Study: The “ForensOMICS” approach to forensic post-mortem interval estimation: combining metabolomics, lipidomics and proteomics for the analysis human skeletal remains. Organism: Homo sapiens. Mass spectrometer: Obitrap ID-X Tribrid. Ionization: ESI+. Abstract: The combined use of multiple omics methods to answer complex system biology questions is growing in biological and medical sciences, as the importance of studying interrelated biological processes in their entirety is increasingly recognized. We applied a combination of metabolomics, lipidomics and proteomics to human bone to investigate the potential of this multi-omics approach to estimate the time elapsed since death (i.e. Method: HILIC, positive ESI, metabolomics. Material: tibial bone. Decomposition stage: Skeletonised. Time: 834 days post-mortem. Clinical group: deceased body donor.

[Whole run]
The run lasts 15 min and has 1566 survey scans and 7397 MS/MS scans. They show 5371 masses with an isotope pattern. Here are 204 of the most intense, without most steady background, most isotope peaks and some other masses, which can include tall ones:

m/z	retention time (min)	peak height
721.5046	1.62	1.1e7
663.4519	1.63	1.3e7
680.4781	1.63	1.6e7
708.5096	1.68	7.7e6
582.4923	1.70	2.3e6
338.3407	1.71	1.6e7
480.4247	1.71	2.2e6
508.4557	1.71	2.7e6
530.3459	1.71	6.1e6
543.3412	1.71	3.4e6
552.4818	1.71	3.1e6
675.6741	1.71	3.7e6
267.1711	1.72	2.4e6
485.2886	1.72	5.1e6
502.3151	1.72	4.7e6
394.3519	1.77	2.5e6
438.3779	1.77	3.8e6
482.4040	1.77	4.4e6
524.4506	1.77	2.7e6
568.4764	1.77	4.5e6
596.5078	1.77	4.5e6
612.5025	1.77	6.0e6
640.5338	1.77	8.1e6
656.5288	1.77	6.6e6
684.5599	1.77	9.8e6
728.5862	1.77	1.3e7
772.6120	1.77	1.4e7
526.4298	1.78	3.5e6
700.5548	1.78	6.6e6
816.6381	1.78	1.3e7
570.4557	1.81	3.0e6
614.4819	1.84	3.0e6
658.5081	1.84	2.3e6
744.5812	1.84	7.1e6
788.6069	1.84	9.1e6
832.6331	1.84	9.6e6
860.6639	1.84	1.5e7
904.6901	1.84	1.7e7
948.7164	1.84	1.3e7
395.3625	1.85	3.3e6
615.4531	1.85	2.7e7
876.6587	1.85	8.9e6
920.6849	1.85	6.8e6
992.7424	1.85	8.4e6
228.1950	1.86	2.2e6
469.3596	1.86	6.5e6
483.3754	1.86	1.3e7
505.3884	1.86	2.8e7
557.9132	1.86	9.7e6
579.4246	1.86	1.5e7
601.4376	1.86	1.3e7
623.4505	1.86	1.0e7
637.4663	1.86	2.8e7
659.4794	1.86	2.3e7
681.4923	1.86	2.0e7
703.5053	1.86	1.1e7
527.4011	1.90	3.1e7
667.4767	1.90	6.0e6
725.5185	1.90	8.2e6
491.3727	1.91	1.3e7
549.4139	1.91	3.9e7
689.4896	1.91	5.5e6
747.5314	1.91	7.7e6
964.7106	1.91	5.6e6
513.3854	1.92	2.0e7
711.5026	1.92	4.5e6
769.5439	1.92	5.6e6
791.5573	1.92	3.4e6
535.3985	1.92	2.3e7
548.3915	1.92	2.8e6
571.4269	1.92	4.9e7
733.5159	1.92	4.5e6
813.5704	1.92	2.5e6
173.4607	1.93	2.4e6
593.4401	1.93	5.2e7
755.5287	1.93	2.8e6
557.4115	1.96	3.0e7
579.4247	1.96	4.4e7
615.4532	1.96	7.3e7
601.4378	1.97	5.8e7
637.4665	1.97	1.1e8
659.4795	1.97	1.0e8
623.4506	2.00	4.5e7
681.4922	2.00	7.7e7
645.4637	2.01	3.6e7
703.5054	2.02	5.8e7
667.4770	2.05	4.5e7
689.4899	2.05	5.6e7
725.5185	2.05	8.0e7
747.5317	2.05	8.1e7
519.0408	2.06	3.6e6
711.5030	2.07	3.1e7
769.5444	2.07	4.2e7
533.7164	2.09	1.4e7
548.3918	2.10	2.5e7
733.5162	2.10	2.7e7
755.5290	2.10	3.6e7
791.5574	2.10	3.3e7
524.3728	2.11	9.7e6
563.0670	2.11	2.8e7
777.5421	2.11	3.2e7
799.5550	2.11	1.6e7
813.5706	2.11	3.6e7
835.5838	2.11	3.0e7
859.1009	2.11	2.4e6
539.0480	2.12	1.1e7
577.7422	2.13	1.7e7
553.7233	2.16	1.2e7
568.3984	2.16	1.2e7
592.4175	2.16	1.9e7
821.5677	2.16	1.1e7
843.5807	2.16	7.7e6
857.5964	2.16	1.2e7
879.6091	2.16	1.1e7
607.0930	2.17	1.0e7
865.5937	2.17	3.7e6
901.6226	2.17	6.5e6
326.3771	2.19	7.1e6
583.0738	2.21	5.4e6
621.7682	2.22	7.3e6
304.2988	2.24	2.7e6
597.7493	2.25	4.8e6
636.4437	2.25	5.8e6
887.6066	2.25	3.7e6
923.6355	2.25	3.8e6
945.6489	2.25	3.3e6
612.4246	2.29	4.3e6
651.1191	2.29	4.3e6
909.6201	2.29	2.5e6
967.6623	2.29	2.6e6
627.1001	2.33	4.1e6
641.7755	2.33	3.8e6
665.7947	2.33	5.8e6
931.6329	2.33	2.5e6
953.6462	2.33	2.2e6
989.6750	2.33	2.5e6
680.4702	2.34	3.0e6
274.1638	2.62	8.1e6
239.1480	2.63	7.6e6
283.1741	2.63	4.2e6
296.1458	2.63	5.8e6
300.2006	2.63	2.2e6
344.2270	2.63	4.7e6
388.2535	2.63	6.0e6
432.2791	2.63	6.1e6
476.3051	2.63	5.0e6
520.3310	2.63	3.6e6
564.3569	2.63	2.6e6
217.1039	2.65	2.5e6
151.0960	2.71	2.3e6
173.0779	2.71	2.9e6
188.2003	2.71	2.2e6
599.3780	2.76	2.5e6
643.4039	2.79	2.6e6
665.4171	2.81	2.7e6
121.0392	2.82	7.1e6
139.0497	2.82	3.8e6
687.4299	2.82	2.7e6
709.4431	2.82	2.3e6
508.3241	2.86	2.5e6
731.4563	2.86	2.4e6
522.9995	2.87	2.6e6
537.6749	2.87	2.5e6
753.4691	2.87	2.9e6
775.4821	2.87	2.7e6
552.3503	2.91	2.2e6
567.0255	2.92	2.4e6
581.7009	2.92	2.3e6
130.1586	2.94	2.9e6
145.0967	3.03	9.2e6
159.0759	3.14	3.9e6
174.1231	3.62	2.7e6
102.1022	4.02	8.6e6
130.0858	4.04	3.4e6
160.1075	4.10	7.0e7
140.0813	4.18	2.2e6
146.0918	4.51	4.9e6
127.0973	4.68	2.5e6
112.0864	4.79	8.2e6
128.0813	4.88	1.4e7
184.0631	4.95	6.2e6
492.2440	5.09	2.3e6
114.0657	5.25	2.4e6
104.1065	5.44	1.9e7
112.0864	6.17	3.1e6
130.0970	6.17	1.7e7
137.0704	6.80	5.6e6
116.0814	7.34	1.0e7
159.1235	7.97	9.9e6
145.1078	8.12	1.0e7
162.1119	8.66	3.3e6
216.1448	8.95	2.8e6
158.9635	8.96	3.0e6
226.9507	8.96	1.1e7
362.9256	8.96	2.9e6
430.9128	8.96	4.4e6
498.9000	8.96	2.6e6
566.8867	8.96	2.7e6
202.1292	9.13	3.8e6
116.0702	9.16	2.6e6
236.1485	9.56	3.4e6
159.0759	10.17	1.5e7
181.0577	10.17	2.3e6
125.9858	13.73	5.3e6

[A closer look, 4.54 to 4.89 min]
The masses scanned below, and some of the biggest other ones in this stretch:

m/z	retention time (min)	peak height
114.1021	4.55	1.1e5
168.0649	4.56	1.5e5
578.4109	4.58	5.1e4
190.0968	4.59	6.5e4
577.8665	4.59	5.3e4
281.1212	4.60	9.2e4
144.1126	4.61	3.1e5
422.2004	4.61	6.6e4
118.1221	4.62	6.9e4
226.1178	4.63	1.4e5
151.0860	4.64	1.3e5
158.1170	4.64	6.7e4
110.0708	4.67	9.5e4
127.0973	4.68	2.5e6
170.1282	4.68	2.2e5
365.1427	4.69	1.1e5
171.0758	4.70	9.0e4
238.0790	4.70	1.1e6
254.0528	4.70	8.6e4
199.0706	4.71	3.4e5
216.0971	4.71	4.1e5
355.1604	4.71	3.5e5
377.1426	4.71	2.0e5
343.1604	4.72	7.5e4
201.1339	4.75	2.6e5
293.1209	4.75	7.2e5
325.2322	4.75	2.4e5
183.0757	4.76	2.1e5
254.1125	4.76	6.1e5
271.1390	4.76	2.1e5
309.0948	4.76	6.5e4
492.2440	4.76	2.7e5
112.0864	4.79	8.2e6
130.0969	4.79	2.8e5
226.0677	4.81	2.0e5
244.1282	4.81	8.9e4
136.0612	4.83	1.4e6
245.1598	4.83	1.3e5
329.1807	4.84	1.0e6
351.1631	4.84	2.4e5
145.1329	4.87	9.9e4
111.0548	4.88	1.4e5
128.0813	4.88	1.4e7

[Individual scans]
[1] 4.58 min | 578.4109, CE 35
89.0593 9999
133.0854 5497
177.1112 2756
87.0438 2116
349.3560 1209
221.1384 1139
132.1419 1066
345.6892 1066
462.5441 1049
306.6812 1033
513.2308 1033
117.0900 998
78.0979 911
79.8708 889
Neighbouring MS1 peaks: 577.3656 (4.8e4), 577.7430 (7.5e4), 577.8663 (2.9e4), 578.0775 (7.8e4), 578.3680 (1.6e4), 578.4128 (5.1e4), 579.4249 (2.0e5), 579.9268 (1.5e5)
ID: Not annotated. The spectrum may be mixed.

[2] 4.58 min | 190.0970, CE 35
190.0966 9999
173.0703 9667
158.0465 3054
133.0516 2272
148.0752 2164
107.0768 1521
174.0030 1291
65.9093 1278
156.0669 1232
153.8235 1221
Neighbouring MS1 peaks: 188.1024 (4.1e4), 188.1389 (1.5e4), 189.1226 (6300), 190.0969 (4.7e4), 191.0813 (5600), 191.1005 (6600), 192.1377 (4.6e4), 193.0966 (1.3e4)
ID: The ion is C10H12N3O+. Estimated probability 0.93.
Peak formulas, by exact mass: 133.0516 C8H7NO+•; 148.0752 C9H10NO+ loss of CH2N2; 156.0669 C10H8N2+•; 158.0465 C9H6N2O+•; 173.0703 C10H9N2O+ loss of NH3; 190.0966 C10H12N3O+ (precursor)

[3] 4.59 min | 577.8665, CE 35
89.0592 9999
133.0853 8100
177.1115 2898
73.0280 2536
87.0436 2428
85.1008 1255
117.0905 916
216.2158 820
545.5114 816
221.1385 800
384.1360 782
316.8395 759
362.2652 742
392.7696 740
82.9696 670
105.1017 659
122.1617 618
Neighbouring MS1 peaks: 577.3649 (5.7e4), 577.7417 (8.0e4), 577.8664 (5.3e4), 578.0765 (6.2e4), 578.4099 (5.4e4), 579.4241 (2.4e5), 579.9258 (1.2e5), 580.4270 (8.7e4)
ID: No confident match or formula. The spectrum may be mixed.

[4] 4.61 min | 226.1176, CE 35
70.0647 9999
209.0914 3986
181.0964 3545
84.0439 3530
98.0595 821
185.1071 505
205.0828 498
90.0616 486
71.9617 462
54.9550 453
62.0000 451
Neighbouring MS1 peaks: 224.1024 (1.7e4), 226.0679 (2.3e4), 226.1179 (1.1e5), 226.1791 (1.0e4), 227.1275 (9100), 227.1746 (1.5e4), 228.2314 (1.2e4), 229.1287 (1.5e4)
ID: Likely formula C10H15N3O3 ([M+H]+, ion C10H16N3O3+). Estimated probability 0.86. Class: Carboxylic acids and derivatives.
Structure candidates for C10H15N3O3 [M+H]+, most likely first: NC(=O)CCC1NC(=O)C2CCCN2C1=O (in silico) (0.20); NC(=O)C1CCC(=O)N2CCCC2C(=O)N1 (0.04); NC(=O)C1CCCN1C(=O)C1CCC(=O)N1 (0.03); not listed (0.73)
Peak formulas, by exact mass: 70.0647 C4H8N+; 84.0439 C4H6NO+; 98.0595 C5H8NO+; 181.0964 C9H13N2O2+ loss of CH3NO; 209.0914 C10H13N2O3+ loss of NH3

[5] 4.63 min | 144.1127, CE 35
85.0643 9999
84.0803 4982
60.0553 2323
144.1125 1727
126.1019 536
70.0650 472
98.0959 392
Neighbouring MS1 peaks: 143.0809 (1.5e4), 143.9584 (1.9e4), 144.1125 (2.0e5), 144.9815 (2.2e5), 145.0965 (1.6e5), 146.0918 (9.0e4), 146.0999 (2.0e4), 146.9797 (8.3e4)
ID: Likely formula C6H13N3O ([M+H]+, ion C6H14N3O+). Estimated probability 0.99.
Structure candidates for C6H13N3O [M+H]+, most likely first: 2-(4-oxopentyl)guanidine, CC(=O)CCCN=C(N)N (0.28); not listed (0.72)
Peak formulas, by exact mass: 70.0650 C4H8N+ loss of C2H6N2O; 84.0803 C5H10N+ loss of CH4N2O; 85.0643 C5H9O+ loss of CH5N3; 126.1019 C6H12N3+ loss of H2O; 144.1125 C6H14N3O+ (precursor)

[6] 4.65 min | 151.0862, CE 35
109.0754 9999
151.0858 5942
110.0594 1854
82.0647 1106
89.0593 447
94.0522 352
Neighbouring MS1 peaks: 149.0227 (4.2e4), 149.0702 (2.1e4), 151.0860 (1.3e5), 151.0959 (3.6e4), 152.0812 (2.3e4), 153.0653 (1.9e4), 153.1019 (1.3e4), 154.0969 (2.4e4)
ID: Likely formula C8H10N2O ([M+H]+, ion C8H11N2O+). Estimated probability 0.99.
Peak formulas, by exact mass: 82.0647 C5H8N+ loss of C3H3NO; 109.0754 C6H9N2+ loss of C2H2O; 110.0594 C6H8NO+ loss of C2H3N; 151.0858 C8H11N2O+ (precursor)

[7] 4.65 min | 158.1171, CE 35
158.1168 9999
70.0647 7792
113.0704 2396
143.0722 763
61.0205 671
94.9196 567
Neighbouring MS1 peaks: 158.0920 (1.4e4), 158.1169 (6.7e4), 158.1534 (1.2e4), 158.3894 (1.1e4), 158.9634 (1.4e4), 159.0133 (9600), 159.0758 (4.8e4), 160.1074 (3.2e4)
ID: Likely formula C8H15NO2 ([M+H]+, ion C8H16NO2+). Estimated probability 0.77.
Peak formulas, by exact mass: 70.0647 C4H8N+ loss of C4H8O2; 158.1168 C8H16NO2+ (precursor)

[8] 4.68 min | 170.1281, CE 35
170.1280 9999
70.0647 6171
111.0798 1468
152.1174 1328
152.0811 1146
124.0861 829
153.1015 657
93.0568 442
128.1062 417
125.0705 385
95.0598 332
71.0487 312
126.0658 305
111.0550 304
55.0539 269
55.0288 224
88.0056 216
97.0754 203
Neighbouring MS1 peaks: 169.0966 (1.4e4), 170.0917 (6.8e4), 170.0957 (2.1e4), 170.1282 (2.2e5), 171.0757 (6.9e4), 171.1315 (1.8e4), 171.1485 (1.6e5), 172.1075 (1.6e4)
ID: The ion is C8H16N3O+. Estimated probability 0.98.
Peak formulas, by exact mass: 55.0539 C4H7+; 70.0647 C4H8N+; 71.0487 C4H7O+ loss of C4H9N3; 95.0598 C5H7N2+ loss of C3H9NO; 111.0550 C5H7N2O+ loss of C3H9N; 111.0798 C7H11O+ loss of CH5N3; 124.0861 C6H10N3+ loss of C2H6O; 125.0705 C6H9N2O+ loss of C2H7N; 126.0658 C5H8N3O+ loss of C3H8; 128.1062 C7H14NO+ loss of CH2N2; 152.1174 C8H14N3+ loss of H2O; 153.1015 C8H13N2O+ loss of NH3; 170.1280 C8H16N3O+ (precursor)

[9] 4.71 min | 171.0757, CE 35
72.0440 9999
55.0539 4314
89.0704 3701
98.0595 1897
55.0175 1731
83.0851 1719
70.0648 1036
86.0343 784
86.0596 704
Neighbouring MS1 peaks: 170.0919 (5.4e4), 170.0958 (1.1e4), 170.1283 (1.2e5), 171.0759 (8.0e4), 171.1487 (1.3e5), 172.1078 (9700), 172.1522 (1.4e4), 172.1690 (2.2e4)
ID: The ion is C7H11N2O3+. Estimated probability 0.99.
Peak formulas, by exact mass: 55.0175 C3H3O+; 55.0539 C4H7+; 70.0648 C4H8N+; 72.0440 C3H6NO+ loss of C4H5NO2; 83.0851 C6H11+ loss of CN2O3; 86.0596 C4H8NO+ loss of C3H3NO2; 89.0704 C3H9N2O+ loss of C4H2O2; 98.0595 C5H8NO+ loss of C2H3NO2

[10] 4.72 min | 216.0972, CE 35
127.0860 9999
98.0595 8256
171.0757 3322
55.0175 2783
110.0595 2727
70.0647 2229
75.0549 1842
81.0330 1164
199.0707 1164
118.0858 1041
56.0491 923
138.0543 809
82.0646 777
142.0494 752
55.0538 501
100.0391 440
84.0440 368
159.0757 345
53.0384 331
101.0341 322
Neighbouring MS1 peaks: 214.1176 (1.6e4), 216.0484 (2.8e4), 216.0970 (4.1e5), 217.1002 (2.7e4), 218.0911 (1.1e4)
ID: Likely formula C8H13N3O4 ([M+H]+, ion C8H14N3O4+). Estimated probability 0.86.
Peak formulas, by exact mass: 55.0175 C3H3O+; 55.0538 C4H7+; 56.0491 C3H6N+; 70.0647 C4H8N+; 75.0549 C2H7N2O+; 81.0330 C5H5O+; 82.0646 C5H8N+; 98.0595 C5H8NO+; 100.0391 C4H6NO2+; 110.0595 C6H8NO+; 118.0858 C5H12NO2+ loss of C3H2N2O2; 127.0860 C6H11N2O+ loss of C2H3NO3; 138.0543 C7H8NO2+ loss of CH6N2O2; 142.0494 C6H8NO3+ loss of C2H6N2O; 171.0757 C7H11N2O3+ loss of CH3NO; 199.0707 C8H11N2O4+ loss of NH3

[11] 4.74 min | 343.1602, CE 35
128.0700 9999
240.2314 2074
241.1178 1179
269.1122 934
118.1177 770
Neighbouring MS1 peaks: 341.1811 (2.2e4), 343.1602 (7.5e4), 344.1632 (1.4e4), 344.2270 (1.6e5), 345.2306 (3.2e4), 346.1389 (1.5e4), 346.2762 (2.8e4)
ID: Tentative composition C14H23N4O6+. Estimated probability 0.57.
Peak formulas, by exact mass: 128.0700 C6H10NO2+; 241.1178 C11H17N2O4+; 269.1122 C12H17N2O5+ loss of C2H6N2O

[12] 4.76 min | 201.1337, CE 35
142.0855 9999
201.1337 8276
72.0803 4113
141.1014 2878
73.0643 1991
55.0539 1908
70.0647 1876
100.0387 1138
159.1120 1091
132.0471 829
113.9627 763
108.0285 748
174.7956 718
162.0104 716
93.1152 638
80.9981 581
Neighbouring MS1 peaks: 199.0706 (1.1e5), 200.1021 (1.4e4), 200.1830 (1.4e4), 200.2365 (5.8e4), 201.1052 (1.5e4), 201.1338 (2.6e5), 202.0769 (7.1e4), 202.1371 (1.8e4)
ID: Likely formula C8H16N4O2 ([M+H]+, ion C8H17N4O2+). Estimated probability 0.88.
Structure candidates for C8H16N4O2 [M+H]+, most likely first: CC(=O)C(=O)NCCCCNC(=N)N (in silico) (0.19); N=C(N)NCCCCNC(=O)C=CO (in silico) (0.03); not listed (0.78)
Peak formulas, by exact mass: 55.0539 C4H7+; 70.0647 C4H8N+; 72.0803 C4H10N+; 73.0643 C4H9O+; 100.0387 C4H6NO2+; 141.1014 C7H13N2O+ loss of CH4N2O; 142.0855 C7H12NO2+ loss of CH5N3; 159.1120 C7H15N2O2+ loss of CH2N2; 201.1337 C8H17N4O2+ (precursor)

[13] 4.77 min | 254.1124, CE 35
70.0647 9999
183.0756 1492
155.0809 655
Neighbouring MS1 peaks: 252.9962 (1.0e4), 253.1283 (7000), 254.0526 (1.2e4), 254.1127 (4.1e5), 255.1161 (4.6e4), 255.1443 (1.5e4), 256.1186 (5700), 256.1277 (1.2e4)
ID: The ion is C11H16N3O4+. Estimated probability 0.99. Class: Carboxylic acids and derivatives.
Peak formulas, by exact mass: 70.0647 C4H8N+; 155.0809 C7H11N2O2+ loss of C4H5NO2; 183.0756 C8H11N2O3+ loss of C3H5NO

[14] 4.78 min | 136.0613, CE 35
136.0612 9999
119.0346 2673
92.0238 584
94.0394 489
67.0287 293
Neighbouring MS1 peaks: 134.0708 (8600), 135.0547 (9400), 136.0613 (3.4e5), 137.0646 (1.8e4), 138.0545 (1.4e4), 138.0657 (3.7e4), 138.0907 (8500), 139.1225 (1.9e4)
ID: The ion is C5H6N5+. Estimated probability 1.00. Class: Imidazopyrimidines.
Peak formulas, by exact mass: 67.0287 C3H3N2+ loss of C2H3N3; 92.0238 C4H2N3+ loss of CH4N2; 94.0394 C4H4N3+ loss of CH2N2; 119.0346 C5H3N4+ loss of NH3; 136.0612 C5H6N5+ (precursor)

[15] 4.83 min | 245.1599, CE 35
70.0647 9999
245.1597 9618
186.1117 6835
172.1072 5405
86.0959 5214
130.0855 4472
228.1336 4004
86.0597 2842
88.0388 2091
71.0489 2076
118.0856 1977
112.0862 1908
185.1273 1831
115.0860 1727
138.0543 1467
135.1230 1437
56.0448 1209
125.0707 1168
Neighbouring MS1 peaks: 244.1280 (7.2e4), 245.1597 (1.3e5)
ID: Likely formula C10H20N4O3 ([M+H]+, ion C10H21N4O3+). Estimated probability 0.85. Class: Carboxylic acids and derivatives.
Structure candidates for C10H20N4O3 [M+H]+, most likely first: CCC(=O)NC(CCCN=C(N)N)C(=O)OC (0.05); C4:0 N-Acyl Arginine, CCCC(=O)NC(CCCNC(=N)N)C(=O)O (in silico) (0.05); not listed (0.90)
Peak formulas, by exact mass: 70.0647 C4H8N+; 71.0489 C4H7O+; 86.0597 C4H8NO+; 86.0959 C5H12N+; 88.0388 C3H6NO2+; 112.0862 C5H10N3+; 115.0860 C5H11N2O+; 118.0856 C5H12NO2+; 125.0707 C6H9N2O+; 130.0855 C6H12NO2+; 135.1230 C4H15N4O+; 138.0543 C7H8NO2+; 172.1072 C7H14N3O2+ loss of C3H7NO; 185.1273 C9H17N2O2+ loss of CH4N2O; 186.1117 C9H16NO3+ loss of CH5N3; 228.1336 C10H18N3O3+ loss of NH3; 245.1597 C10H21N4O3+ (precursor)

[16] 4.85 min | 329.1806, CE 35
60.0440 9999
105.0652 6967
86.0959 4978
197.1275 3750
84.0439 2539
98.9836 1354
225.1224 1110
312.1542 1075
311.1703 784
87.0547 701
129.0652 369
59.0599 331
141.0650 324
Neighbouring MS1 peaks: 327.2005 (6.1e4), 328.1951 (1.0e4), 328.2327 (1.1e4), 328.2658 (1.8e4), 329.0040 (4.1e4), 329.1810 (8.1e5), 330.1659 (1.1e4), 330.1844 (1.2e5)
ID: Likely formula C14H24N4O5 ([M+H]+, ion C14H25N4O5+). Estimated probability 0.96.
Structure candidates for C14H24N4O5 [M+H]+, most likely first: CC(C)CC(NC(=O)C1CCC(=O)N1)C(=O)NC(CO)C(N)=O (in silico) (0.15); not listed (0.85)
Peak formulas, by exact mass: 60.0440 C2H6NO+; 84.0439 C4H6NO+; 86.0959 C5H12N+; 87.0547 C3H7N2O+; 105.0652 C3H9N2O2+; 197.1275 C10H17N2O2+; 225.1224 C11H17N2O3+; 311.1703 C14H23N4O4+ loss of H2O; 312.1542 C14H22N3O5+ loss of NH3

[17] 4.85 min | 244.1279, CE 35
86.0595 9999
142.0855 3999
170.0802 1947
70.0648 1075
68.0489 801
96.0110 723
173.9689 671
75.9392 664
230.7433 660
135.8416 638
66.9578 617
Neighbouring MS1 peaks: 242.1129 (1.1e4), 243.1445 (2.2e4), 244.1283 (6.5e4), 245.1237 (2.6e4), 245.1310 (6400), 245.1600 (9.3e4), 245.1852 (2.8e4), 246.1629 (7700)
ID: Likely formula C10H17N3O4 ([M+H]+, ion C10H18N3O4+). Estimated probability 0.82. Class: Carboxylic acids and derivatives.
Peak formulas, by exact mass: 68.0489 C4H6N+; 70.0648 C4H8N+; 86.0595 C4H8NO+; 142.0855 C7H12NO2+; 170.0802 C8H12NO3+ loss of C2H6N2O

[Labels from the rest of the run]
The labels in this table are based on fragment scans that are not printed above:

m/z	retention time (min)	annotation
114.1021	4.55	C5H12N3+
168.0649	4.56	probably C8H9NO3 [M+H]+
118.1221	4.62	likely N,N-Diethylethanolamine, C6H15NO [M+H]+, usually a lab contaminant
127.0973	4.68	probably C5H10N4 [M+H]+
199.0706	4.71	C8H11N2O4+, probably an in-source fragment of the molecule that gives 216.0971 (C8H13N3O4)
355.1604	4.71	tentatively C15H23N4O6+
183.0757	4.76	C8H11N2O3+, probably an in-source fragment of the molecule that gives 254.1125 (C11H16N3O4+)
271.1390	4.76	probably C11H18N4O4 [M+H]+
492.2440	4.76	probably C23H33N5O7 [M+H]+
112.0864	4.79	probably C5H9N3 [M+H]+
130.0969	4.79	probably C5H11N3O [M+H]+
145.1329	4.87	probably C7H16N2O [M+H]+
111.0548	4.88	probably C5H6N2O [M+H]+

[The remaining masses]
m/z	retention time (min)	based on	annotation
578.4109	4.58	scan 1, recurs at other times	unassigned (perhaps background, or a peak's tail)
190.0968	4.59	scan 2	C10H12N3O+
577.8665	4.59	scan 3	unassigned
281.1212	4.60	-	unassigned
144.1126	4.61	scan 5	probably C6H13N3O [M+H]+
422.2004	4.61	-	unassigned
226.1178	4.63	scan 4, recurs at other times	probably C10H15N3O3 [M+H]+ (perhaps background, or a peak's tail)
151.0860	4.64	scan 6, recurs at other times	probably C8H10N2O [M+H]+ (perhaps background, or a peak's tail)
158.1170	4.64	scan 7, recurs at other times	probably C8H15NO2 [M+H]+ (perhaps background, or a peak's tail)
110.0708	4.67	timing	probably [M+H-NH3]+ of the molecule that gives 127.0973 (C5H10N4)
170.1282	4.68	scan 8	C8H16N3O+
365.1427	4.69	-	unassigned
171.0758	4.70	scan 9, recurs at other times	C7H11N2O3+ (perhaps background, or a peak's tail)
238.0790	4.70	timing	probably [M+Na]+ of the molecule that gives 216.0971 (C8H13N3O4)
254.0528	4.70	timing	probably [M+K]+ of the molecule that gives 216.0971 (C8H13N3O4)
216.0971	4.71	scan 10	probably C8H13N3O4 [M+H]+
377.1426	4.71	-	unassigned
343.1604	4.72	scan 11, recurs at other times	tentatively C14H23N4O6+ (perhaps background, or a peak's tail)
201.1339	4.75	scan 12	probably C8H16N4O2 [M+H]+
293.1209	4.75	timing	probably [M+Na]+ of the molecule that gives 271.1390 (C11H18N4O4)
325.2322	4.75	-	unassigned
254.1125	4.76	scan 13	C11H16N3O4+
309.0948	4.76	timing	probably [M+K]+ of the molecule that gives 271.1390 (C11H18N4O4)
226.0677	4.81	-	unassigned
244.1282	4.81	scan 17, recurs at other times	probably C10H17N3O4 [M+H]+ (perhaps background, or a peak's tail)
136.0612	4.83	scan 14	C5H6N5+
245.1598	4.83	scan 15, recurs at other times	probably C10H20N4O3 [M+H]+ (perhaps background, or a peak's tail)
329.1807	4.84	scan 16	probably C14H24N4O5 [M+H]+
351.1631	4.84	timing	probably [M+Na]+ of the molecule that gives 329.1807 (C14H24N4O5)
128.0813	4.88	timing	probably [M+NH4]+ of the molecule that gives 111.0548 (C5H6N2O)

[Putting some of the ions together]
- At 4.68 min, 2 masses probably come from one molecule, C5H10N4: 127.0973 [M+H]+ and 110.0708 [M+H-NH3]+.
- At 4.71 min, 4 masses probably come from one molecule, C8H13N3O4: 216.0971 [M+H]+, 238.0790 [M+Na]+, 254.0528 [M+K]+ and 199.0706 fragment.
- At 4.76 min, 3 masses probably come from one molecule, C11H18N4O4: 271.1390 [M+H]+, 293.1209 [M+Na]+ and 309.0948 [M+K]+.
- At 4.84 min, 2 masses probably come from one molecule, C14H24N4O5: 329.1807 [M+H]+ and 351.1631 [M+Na]+.
- At 4.88 min, 2 masses probably come from one molecule, C5H6N2O: 111.0548 [M+H]+ and 128.0813 [M+NH4]+.